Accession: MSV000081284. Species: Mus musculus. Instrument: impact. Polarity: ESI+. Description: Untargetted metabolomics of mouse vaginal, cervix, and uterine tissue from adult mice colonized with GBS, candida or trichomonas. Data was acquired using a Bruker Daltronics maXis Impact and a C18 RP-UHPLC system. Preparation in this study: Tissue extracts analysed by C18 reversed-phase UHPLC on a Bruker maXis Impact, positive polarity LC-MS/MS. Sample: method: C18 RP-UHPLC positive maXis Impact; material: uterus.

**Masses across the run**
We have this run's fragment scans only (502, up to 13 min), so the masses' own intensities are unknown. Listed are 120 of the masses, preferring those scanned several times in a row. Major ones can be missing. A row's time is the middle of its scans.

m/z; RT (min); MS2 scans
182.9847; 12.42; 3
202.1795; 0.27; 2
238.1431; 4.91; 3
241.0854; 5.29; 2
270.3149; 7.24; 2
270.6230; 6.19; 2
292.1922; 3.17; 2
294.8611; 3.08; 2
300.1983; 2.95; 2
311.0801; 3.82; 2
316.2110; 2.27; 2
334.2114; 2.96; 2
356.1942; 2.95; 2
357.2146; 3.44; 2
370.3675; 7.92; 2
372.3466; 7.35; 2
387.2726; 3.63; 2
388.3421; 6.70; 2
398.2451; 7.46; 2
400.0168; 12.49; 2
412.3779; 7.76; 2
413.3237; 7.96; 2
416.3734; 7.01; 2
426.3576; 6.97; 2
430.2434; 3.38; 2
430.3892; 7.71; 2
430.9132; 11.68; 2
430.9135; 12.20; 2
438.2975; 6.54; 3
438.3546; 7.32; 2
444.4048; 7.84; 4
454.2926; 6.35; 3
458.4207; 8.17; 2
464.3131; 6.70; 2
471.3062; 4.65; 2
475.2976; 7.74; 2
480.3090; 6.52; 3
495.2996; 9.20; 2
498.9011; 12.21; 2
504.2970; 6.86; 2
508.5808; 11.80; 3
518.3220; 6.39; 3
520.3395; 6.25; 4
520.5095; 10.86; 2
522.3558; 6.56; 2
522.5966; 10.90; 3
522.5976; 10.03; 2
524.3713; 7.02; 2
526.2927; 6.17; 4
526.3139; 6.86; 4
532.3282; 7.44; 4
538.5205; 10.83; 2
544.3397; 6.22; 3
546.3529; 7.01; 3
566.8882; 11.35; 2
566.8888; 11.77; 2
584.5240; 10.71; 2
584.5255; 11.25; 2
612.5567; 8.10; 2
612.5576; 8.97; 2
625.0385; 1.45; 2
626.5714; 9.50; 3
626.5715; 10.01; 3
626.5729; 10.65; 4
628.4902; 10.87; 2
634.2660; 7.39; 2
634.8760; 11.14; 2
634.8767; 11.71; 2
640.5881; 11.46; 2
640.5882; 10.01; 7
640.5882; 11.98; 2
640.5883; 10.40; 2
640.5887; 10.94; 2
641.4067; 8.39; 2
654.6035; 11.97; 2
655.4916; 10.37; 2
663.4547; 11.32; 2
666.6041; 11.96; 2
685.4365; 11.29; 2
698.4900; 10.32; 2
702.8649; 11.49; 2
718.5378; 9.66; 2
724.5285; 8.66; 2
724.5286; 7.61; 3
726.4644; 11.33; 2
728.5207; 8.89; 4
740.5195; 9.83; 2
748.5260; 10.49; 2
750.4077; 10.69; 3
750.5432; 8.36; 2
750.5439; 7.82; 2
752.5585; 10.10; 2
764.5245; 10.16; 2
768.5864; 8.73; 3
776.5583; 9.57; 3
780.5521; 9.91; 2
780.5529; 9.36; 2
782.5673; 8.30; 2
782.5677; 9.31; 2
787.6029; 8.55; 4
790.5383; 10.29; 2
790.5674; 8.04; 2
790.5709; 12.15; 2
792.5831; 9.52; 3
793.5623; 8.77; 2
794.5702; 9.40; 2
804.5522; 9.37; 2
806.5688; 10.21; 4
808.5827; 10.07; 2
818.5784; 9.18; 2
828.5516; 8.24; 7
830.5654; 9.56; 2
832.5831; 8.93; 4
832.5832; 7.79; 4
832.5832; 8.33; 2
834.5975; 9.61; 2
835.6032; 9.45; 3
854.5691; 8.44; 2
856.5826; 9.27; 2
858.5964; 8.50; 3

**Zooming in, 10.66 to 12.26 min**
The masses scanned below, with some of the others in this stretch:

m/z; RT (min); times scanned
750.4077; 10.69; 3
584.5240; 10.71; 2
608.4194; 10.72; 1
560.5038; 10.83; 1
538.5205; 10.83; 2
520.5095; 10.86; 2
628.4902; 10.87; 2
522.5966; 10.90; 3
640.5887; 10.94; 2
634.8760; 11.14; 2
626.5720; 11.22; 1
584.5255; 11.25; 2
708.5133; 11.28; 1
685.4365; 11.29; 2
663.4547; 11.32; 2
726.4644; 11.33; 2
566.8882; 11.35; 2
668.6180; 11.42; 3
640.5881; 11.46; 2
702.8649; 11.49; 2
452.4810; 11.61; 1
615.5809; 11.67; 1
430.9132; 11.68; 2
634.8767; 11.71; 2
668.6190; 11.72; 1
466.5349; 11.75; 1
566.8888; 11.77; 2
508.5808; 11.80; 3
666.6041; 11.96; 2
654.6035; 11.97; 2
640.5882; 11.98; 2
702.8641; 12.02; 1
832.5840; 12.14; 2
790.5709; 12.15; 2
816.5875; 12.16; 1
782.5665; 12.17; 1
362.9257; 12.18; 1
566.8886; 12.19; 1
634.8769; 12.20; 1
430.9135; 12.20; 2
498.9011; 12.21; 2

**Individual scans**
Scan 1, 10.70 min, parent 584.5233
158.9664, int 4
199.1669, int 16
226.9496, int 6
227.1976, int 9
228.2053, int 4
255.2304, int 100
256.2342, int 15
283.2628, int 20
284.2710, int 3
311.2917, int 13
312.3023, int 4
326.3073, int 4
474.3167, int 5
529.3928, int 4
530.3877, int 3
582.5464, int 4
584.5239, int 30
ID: Tentative formulas, best first: C35H70NO5+, score 0.30. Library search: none.

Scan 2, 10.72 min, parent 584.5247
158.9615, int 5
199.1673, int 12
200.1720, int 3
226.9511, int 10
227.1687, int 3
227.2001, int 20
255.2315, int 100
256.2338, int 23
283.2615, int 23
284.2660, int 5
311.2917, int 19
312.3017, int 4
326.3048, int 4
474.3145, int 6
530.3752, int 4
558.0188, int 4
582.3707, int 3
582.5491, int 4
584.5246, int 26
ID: Tentative formulas, best first: C35H70NO5+, score 0.61. If right, neutral C35H66O5, [M+NH4]+. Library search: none.

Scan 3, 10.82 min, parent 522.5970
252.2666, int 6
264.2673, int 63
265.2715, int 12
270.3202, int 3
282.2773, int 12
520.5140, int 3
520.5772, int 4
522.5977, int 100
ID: Composition C36H76N+; not identified further. This scan alone may not settle the call.

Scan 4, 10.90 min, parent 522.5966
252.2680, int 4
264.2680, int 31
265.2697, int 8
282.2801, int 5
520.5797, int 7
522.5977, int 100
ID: Best ion formula, uncertain: C36H76N+.

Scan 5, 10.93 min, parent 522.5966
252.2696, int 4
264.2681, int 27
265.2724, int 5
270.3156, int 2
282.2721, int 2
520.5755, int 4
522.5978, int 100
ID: Best ion formula, uncertain: C36H76N+.

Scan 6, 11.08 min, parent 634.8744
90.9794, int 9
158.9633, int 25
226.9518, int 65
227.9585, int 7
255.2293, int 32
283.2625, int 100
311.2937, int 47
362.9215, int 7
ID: Likely salt cluster ion.

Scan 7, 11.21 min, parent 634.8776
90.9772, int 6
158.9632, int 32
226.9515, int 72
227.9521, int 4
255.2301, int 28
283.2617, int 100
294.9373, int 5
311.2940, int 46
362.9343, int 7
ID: Likely salt cluster ion.

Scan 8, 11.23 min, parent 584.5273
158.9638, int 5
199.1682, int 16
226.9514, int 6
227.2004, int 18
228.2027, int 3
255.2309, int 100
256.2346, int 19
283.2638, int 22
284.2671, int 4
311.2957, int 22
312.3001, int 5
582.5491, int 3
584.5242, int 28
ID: Tentative formulas, best first: C35H70NO5+, score 0.40. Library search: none.

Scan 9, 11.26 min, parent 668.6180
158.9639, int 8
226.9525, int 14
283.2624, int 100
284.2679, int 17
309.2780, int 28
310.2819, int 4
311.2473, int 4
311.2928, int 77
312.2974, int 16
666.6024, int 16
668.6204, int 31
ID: Best ion formula, uncertain: C41H82NO5+.

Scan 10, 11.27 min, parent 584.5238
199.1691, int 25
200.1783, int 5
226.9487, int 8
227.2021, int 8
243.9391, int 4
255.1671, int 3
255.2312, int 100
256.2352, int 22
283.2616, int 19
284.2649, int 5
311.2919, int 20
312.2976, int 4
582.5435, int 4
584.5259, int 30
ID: Tentative formulas, best first: C35H70NO5+, score 0.71. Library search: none.

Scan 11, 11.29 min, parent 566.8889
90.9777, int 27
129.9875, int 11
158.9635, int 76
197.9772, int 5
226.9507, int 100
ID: Likely salt cluster ion.

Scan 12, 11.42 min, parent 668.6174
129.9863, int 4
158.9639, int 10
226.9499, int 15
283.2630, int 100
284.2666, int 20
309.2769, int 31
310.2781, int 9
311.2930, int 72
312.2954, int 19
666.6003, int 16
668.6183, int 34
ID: Best ion formula, uncertain: C41H82NO5+.

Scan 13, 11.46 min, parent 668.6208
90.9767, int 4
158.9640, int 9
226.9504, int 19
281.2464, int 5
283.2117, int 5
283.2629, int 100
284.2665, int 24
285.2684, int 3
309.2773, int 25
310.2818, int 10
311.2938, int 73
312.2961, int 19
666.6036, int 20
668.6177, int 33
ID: Best ion formula, uncertain: C41H82NO5+.

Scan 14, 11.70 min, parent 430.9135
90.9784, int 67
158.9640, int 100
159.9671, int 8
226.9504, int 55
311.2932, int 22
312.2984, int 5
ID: Likely salt cluster ion.

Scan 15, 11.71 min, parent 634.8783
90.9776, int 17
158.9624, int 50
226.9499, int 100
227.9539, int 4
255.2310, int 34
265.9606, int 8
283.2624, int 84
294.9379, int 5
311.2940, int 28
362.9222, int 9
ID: Likely salt cluster ion.

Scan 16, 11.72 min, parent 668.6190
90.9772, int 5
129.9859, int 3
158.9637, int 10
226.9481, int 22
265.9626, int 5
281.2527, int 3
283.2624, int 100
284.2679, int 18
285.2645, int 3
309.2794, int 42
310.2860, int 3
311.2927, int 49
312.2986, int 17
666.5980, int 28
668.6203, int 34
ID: Best ion formula, uncertain: C41H82NO5+.

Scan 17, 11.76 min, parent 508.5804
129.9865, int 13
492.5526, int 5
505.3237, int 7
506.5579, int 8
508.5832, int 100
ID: Likely inorganic or metal-containing ion.

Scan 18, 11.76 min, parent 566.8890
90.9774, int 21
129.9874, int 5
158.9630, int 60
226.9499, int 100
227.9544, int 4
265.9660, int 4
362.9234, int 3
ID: Likely salt cluster ion.

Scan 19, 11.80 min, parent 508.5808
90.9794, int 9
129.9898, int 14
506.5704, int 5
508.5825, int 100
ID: Likely inorganic or metal-containing ion.

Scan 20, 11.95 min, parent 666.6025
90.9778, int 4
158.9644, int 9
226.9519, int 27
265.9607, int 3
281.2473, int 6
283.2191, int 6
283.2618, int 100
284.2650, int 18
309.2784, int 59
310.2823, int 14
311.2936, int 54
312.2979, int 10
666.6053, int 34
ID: C41H80NO5+; most likely C41H76O5 as [M+NH4]+. No structure assigned. Class: Glycerolipids.

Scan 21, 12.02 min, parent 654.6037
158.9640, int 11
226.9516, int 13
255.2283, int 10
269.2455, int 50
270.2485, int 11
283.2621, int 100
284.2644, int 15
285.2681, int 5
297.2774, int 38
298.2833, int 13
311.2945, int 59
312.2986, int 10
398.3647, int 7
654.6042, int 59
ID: Best ion formula, uncertain: C40H80NO5+. Class: Fatty Acyls. This scan alone may not settle the call.

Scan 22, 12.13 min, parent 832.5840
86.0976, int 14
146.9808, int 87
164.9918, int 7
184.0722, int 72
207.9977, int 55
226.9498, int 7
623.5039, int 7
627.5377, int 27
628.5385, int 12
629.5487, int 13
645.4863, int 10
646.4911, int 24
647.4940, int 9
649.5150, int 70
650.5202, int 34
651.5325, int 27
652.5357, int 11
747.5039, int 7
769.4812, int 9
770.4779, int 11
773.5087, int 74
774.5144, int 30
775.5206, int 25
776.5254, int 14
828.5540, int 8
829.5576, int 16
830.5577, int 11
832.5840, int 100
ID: Losses from the precursor: C3H9N to 773.5087. Best ion formula, uncertain: C46H84NNaO8P+. Class: Glycerophospholipids.

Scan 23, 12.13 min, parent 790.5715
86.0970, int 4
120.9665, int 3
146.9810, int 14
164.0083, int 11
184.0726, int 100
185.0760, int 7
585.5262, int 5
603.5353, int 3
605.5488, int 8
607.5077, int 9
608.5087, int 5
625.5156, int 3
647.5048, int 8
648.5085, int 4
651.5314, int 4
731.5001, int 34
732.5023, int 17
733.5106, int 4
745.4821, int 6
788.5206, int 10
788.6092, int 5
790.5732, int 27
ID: Losses from the precursor: C3H9N to 731.5001. Best ion formula, uncertain: C44H82NNaO7P+.

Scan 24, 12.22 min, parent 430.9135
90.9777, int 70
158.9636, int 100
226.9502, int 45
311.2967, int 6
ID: Likely salt cluster ion.

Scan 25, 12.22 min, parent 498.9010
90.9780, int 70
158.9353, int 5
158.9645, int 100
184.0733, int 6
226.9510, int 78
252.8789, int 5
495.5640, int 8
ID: Likely salt cluster ion.

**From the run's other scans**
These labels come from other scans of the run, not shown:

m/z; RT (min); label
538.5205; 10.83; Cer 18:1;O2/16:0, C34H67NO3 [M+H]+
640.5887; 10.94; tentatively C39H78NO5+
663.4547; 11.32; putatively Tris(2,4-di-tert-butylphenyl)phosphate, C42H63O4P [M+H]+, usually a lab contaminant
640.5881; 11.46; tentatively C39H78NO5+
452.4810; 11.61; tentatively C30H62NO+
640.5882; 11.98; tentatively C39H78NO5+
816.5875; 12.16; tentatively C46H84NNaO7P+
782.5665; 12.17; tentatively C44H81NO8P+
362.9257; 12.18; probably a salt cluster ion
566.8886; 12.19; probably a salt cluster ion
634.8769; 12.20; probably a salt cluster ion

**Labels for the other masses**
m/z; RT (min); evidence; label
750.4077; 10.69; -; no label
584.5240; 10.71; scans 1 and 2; no label
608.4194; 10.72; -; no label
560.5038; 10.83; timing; probably [M+Na]+ of the molecule that gives 538.5205 (Cer 18:1;O2/16:0)
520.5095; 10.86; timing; probably [M+H-H2O]+ of the molecule that gives 538.5205 (Cer 18:1;O2/16:0)
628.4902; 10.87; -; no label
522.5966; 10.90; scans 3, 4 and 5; probably C36H76N+
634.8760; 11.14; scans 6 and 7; probably a salt cluster ion
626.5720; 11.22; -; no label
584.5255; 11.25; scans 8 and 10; no label
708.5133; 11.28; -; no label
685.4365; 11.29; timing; probably [M+Na]+ of the molecule that gives 663.4547 (putatively Tris(2,4-di-tert-butylphenyl)phosphate), usually a lab contaminant
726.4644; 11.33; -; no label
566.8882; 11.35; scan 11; probably a salt cluster ion
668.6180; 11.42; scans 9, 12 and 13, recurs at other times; tentatively C41H82NO5+ (perhaps background, or a peak's tail)
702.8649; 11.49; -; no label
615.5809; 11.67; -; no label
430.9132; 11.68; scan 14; probably a salt cluster ion
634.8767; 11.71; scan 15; probably a salt cluster ion
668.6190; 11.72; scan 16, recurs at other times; tentatively C41H82NO5+ (perhaps background, or a peak's tail)
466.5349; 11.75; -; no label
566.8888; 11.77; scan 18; probably a salt cluster ion
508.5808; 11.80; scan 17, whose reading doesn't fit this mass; no label
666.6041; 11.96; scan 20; probably C41H76O5 [M+NH4]+
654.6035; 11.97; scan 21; tentatively C40H80NO5+
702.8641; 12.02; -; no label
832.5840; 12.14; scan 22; tentatively C46H84NNaO8P+
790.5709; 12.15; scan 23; tentatively C44H82NNaO7P+
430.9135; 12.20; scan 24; probably a salt cluster ion
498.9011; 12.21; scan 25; probably a salt cluster ion

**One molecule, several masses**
- At 10.83 min, 3 masses probably come from one molecule, Cer 18:1;O2/16:0 (C34H67NO3): 538.5205 [M+H]+, 560.5038 [M+Na]+ and 520.5095 [M+H-H2O]+.
- At 11.32 min, 2 masses probably come from one molecule, putatively Tris(2,4-di-tert-butylphenyl)phosphate (C42H63O4P), usually a lab contaminant: 663.4547 [M+H]+ and 685.4365 [M+Na]+.